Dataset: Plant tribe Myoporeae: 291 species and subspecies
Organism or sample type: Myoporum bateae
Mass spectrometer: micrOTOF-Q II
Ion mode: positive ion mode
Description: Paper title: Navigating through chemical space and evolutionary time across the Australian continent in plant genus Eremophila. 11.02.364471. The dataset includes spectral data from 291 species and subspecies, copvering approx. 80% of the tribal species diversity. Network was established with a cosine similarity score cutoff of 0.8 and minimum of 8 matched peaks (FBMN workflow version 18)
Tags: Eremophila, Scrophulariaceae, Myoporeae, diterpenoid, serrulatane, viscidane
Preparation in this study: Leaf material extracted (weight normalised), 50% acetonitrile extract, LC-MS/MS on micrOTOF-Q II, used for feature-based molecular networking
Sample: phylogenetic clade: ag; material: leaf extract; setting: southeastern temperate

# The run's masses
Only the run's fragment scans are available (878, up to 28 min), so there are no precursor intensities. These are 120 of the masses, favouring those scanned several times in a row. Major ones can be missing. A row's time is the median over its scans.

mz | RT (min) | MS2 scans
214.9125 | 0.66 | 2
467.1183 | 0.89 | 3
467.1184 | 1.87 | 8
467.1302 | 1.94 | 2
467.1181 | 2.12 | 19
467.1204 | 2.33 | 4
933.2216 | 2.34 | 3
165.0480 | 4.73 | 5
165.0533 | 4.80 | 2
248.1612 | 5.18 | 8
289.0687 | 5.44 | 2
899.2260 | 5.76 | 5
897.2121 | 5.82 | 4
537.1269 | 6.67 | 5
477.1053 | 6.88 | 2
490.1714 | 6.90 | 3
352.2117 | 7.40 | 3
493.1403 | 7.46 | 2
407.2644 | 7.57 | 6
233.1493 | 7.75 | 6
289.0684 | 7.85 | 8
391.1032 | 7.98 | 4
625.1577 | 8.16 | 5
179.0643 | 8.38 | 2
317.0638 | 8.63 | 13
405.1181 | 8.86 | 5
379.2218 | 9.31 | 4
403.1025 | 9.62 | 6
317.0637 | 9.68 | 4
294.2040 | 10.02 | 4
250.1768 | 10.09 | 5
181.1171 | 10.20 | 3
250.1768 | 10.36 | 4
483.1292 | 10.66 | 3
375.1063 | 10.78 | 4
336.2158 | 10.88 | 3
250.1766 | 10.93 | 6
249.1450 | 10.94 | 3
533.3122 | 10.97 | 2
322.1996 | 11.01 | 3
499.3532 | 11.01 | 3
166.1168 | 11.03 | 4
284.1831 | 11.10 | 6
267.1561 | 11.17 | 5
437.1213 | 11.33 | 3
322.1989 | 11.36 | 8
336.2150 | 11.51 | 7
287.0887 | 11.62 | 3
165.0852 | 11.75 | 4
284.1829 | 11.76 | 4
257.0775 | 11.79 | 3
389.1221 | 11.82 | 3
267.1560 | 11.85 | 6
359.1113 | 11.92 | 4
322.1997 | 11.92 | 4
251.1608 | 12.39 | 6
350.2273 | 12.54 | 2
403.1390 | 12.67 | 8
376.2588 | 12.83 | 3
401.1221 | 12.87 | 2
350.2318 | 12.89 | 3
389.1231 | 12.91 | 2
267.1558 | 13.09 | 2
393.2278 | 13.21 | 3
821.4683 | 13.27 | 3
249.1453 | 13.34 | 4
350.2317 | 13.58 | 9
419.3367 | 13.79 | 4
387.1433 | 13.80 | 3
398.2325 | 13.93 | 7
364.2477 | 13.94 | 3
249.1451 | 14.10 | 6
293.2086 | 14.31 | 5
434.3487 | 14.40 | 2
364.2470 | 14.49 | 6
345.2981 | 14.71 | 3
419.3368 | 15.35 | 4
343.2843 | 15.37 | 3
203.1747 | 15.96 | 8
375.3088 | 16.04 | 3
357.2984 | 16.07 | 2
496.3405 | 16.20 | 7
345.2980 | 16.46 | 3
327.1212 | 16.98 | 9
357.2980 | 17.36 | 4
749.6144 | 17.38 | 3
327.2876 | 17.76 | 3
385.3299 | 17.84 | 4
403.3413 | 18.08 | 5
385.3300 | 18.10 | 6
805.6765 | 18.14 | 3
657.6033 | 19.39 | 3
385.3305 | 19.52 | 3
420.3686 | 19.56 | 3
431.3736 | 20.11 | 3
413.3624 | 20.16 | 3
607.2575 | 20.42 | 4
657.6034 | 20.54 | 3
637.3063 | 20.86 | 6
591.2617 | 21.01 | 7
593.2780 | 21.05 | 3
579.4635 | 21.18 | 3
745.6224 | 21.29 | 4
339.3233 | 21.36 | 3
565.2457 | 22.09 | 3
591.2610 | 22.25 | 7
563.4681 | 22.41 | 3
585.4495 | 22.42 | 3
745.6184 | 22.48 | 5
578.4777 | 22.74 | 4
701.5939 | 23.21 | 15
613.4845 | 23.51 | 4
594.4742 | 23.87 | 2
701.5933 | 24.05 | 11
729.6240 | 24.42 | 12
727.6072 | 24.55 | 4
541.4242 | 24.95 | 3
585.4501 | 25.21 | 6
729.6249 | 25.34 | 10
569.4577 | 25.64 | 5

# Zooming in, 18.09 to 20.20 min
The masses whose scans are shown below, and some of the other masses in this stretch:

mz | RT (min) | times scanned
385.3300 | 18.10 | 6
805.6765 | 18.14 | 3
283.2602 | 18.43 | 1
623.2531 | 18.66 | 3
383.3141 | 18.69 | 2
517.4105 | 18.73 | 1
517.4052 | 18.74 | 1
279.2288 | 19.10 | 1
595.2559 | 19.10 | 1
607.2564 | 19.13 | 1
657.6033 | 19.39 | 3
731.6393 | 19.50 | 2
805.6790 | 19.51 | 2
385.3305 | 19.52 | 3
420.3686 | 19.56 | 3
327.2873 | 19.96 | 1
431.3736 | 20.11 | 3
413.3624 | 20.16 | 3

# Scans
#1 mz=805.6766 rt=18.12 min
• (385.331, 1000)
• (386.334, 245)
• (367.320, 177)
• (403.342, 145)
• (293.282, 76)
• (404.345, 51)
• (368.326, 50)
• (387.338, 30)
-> Best ion formula, uncertain: C46H93O10+. Another ion of the same compound would help confirm this. Confidence 0.53.

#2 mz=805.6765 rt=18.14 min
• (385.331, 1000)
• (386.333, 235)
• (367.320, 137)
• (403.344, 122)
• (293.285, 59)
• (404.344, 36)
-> Best ion formula, uncertain: C46H93O10+. Another ion of the same compound would help confirm this. Confidence 0.53.

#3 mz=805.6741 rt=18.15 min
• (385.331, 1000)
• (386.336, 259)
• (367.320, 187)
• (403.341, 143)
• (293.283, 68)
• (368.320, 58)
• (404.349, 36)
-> Best ion formula, uncertain: C46H93O10+. Another ion of the same compound would help confirm this. Confidence 0.78.

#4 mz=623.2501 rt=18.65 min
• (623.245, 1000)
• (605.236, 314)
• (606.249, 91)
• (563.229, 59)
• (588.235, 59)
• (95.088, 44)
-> Precursor loses C2H4O2 to 563.229. Tentative formulas, best first: C34H39O11+, score 0.26; C25H44NaO16+, score 0.11. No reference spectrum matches.

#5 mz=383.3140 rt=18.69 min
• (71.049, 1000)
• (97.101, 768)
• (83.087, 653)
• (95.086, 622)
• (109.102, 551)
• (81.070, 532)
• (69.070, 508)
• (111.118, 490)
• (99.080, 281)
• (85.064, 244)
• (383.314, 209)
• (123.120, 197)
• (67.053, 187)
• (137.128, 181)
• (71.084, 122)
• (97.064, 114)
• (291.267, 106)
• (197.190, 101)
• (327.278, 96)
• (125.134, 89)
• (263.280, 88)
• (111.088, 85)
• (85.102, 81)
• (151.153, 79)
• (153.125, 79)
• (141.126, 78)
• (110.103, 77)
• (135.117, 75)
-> Tentative formulas, best first: C23H43O4+, score 0.76. If right, neutral C23H42O4, [M+H]+. Under C23H43O4+: fragment formulas: 97.101 C7H13+, 83.087 C6H11+, 71.049 C4H7O+. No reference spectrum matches.

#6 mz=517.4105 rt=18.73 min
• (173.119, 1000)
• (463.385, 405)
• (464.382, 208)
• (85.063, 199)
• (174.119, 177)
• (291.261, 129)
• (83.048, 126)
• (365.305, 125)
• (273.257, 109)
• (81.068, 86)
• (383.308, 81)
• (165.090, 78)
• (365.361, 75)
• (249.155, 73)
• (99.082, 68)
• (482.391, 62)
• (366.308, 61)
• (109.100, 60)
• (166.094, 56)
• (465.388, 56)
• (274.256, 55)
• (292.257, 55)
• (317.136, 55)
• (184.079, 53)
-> Precursor loses 3 H2O to 463.385. Fragments with one fitting formula: 99.082 C6H11O+. Formula: undetermined. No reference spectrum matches.

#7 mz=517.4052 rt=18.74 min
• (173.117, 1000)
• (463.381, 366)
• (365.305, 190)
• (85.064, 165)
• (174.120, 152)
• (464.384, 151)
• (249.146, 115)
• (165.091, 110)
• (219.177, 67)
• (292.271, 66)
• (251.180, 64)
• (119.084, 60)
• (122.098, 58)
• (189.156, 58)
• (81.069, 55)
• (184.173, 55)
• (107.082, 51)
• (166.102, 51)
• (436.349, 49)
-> Precursor loses 3 H2O to 463.381. Fragments with one fitting formula: 122.098 C8H12N+. Formula: undetermined. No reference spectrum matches.

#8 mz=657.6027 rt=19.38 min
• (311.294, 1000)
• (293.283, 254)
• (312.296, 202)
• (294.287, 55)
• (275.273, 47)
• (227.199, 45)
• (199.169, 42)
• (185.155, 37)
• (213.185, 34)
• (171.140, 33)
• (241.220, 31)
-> Tentative formulas, best first: C40H81O6+, score 0.38. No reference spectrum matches.

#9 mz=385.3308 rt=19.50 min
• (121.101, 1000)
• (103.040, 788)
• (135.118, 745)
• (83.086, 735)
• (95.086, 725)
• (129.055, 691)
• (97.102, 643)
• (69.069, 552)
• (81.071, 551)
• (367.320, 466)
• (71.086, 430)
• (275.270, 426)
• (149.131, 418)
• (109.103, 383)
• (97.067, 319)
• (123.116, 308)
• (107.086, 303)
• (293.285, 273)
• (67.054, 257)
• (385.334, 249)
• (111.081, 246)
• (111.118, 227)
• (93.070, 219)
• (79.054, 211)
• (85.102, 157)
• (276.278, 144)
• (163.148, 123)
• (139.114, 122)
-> The ion is C23H45O4+. Confidence 1.00.

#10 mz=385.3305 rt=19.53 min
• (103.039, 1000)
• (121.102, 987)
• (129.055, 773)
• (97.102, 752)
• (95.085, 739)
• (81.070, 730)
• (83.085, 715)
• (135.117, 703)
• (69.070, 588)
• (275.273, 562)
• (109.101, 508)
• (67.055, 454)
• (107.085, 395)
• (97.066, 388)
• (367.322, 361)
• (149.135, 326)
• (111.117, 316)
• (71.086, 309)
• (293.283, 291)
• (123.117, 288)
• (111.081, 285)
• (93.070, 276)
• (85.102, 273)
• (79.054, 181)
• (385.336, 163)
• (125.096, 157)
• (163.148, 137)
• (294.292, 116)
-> The ion is C23H45O4+. Confidence 1.00.

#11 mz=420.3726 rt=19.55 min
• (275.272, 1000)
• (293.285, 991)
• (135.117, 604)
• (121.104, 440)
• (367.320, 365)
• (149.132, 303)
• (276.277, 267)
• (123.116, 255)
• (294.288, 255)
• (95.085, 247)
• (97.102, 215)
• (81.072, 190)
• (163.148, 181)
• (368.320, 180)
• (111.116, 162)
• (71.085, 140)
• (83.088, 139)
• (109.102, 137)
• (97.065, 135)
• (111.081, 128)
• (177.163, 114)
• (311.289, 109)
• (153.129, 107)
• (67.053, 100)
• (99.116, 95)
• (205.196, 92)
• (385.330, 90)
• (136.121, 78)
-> Fragments with one fitting formula: 111.116 C8H15+, 109.102 C8H13+, 97.102 C7H13+, 81.072 C6H9+, 71.085 C5H11+. Formula: undetermined. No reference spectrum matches.

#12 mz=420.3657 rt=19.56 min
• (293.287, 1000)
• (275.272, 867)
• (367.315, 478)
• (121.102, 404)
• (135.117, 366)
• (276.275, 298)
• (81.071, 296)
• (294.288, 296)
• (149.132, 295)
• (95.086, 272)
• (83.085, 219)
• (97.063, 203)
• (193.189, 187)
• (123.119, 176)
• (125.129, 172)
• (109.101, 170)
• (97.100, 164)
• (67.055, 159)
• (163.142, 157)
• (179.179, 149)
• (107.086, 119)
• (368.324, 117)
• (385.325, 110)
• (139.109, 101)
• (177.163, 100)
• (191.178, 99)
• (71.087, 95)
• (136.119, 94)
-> Fragments with one fitting formula: 123.119 C9H15+, 121.102 C9H13+, 97.100 C7H13+, 83.085 C6H11+, 81.071 C6H9+. Formula: undetermined. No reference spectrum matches.

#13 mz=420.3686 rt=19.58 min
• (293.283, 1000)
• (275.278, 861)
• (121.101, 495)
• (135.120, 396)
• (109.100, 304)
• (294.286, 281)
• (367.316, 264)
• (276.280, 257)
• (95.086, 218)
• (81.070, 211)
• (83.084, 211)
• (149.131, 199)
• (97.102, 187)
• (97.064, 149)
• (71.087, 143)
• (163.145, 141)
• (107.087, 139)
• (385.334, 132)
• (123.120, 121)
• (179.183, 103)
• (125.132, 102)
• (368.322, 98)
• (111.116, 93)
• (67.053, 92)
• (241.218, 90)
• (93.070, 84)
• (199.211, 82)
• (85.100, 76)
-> Precursor loses H2O + NH3 to 385.334. Fragments with one fitting formula: 107.087 C8H11+, 97.102 C7H13+, 95.086 C7H11+, 83.084 C6H11+, 71.087 C5H11+. Formula: undetermined. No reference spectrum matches.

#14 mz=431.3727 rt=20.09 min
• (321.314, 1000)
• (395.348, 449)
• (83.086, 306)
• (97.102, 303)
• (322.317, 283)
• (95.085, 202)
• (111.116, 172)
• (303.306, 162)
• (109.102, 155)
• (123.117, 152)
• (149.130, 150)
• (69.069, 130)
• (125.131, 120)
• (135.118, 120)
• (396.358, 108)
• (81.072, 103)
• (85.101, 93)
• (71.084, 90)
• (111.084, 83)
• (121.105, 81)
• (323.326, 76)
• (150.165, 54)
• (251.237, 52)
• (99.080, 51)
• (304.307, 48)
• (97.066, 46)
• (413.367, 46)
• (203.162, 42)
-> Best ion formula, uncertain: C25H51O5+. Another ion of the same compound would help confirm this. Confidence 0.69.

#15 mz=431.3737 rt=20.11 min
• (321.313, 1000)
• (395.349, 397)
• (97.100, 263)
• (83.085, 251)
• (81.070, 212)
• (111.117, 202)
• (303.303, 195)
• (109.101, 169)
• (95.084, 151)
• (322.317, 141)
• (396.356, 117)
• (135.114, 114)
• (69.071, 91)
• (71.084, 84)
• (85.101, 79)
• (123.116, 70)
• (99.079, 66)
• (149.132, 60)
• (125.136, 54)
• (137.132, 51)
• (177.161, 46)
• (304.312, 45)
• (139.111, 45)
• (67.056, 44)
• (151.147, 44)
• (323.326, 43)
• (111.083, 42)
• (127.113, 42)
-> Fragments with one fitting formula: 111.117 C8H15+, 97.100 C7H13+, 85.101 C6H13+, 83.085 C6H11+, 69.071 C5H9+. Tentative formulas, best first: C25H51O5+, score 0.34. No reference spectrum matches.

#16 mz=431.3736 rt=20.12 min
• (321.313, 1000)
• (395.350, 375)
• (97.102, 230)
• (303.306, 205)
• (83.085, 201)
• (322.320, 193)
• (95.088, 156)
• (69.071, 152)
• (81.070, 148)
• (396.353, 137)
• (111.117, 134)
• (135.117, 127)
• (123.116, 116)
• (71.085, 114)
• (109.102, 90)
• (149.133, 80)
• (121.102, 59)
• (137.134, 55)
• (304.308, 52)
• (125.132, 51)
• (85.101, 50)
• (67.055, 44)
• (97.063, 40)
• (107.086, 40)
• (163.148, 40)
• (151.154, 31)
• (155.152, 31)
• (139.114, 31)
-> Best ion formula, uncertain: C25H51O5+. Another ion of the same compound would help confirm this. Confidence 0.67.

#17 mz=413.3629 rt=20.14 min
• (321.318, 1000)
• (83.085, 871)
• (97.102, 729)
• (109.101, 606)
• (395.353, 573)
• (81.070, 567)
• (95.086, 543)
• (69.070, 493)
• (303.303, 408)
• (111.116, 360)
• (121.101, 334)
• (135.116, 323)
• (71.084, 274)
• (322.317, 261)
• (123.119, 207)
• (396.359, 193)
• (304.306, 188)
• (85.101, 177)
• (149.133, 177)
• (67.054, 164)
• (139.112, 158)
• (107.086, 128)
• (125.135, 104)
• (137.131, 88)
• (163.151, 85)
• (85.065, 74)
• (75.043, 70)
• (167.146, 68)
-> Precursor loses H2O to 395.353. The ion is C25H49O4+. Confidence 1.00.

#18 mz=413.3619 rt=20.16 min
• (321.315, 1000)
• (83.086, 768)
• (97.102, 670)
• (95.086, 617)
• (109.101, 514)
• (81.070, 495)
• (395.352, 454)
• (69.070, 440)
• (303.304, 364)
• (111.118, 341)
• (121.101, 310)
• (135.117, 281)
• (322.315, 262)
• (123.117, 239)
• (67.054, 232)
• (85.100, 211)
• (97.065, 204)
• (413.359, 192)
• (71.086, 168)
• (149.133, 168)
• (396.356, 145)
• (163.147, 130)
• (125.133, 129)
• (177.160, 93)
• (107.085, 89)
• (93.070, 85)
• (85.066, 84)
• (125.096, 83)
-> Precursor loses H2O to 395.352. The ion is C25H49O4+. Confidence 1.00.

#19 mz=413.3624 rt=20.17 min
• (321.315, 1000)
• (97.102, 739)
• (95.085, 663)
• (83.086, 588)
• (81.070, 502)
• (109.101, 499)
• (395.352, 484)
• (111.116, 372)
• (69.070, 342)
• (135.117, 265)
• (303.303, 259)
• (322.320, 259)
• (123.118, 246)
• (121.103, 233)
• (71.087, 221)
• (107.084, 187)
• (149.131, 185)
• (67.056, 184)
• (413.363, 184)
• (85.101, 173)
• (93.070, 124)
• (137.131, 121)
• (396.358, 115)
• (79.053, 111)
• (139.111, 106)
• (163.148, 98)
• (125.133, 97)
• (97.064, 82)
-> Precursor loses H2O to 395.352. The ion is C25H49O4+. Confidence 1.00.

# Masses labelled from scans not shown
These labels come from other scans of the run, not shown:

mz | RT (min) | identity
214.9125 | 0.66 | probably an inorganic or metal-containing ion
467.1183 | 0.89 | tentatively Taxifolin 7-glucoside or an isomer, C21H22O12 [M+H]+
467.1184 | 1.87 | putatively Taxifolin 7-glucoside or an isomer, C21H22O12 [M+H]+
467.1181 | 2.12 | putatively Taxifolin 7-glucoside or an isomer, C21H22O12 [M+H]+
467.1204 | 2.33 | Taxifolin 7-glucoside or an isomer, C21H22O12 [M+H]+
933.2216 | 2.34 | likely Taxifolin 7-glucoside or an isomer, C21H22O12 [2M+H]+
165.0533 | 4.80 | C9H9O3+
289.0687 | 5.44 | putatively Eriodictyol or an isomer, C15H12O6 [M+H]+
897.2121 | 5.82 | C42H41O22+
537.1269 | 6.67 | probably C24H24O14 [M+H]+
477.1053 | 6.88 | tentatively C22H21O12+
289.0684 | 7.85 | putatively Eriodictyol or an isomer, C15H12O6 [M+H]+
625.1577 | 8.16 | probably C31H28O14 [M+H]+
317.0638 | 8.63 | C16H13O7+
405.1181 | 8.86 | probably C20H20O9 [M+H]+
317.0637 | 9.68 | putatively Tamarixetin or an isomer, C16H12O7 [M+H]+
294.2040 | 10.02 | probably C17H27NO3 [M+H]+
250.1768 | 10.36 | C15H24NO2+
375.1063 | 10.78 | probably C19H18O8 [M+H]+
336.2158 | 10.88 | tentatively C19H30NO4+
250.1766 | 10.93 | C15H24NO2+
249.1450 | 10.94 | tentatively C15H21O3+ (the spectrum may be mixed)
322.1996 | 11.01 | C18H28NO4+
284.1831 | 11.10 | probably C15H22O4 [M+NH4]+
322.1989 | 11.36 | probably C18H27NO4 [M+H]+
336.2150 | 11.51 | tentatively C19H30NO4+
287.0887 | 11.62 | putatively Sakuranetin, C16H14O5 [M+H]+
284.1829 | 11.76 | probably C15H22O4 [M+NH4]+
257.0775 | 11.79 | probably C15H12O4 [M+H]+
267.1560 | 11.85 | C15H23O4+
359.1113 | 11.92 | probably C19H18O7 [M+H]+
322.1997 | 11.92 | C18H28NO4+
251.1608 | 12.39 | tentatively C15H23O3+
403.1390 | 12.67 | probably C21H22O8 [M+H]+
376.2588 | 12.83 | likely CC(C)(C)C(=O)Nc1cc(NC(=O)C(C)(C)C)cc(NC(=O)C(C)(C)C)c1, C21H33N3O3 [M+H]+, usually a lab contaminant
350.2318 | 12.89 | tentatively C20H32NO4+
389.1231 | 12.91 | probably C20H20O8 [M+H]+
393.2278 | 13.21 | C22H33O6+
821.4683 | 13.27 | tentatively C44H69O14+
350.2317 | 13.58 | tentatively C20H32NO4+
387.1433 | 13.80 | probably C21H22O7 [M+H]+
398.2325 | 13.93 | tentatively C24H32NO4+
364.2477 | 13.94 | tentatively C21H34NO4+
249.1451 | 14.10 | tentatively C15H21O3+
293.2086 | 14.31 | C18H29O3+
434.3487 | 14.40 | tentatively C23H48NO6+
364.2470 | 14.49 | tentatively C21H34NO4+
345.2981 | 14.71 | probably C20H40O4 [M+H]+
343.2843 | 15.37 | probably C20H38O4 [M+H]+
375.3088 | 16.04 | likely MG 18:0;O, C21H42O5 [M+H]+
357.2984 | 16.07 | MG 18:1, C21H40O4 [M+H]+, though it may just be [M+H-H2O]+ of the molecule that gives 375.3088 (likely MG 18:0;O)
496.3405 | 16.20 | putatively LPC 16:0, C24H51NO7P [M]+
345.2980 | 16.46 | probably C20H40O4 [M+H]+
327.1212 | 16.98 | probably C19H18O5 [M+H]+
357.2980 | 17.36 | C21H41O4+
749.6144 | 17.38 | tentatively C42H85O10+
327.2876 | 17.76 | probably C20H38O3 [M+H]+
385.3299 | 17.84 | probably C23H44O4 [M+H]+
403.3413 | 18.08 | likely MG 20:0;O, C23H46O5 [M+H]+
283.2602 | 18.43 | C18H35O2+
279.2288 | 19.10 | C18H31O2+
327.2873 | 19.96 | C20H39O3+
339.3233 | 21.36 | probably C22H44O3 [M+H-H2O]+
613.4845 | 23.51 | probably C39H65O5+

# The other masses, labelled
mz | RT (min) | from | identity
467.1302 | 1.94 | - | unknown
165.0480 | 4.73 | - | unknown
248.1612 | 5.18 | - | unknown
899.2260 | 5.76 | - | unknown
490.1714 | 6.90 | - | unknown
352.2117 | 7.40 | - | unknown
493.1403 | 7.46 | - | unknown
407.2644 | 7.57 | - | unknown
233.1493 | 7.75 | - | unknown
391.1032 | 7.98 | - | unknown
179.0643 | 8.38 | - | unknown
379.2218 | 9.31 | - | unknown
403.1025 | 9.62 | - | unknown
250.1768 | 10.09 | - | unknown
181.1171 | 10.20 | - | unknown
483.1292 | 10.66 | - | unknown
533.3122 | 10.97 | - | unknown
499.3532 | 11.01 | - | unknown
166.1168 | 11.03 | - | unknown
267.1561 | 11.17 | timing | probably [M+H]+ of the molecule that gives 284.1831 (C15H22O4)
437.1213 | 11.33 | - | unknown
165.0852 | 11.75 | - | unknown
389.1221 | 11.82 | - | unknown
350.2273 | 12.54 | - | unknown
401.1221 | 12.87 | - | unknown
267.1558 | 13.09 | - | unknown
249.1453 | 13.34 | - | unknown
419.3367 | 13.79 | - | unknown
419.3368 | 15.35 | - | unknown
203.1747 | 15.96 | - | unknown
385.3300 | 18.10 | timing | probably [M+H-H2O]+ of the molecule that gives 403.3413 (likely MG 20:0;O)
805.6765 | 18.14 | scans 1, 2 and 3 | tentatively C46H93O10+
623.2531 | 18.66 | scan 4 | unknown
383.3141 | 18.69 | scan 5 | unknown
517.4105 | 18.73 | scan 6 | unknown
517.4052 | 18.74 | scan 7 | unknown
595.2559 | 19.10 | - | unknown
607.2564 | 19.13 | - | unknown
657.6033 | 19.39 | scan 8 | unknown
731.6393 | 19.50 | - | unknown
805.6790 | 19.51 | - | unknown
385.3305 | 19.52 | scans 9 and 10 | C23H45O4+
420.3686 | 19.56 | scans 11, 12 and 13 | unknown
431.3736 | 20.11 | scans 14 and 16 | tentatively C25H51O5+
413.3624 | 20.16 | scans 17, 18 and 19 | C25H49O4+
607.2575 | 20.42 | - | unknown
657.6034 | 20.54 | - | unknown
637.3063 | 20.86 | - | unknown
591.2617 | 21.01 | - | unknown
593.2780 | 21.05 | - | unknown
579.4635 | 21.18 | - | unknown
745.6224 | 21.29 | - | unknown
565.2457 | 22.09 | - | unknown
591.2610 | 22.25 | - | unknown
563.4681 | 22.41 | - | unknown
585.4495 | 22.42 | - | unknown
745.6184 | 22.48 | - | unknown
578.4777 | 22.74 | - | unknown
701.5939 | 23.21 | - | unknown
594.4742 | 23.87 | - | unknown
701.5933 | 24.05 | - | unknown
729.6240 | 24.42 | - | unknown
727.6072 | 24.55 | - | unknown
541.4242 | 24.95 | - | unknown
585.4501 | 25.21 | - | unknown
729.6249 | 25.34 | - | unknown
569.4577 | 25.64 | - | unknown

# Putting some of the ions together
- At 11.10 min, 2 masses probably come from one molecule, C15H22O4: 284.1831 [M+NH4]+ and 267.1561 [M+H]+.
- At 18.08 min, 2 masses probably come from one molecule, likely MG 20:0;O (C23H46O5): 403.3413 [M+H]+ and 385.3300 [M+H-H2O]+.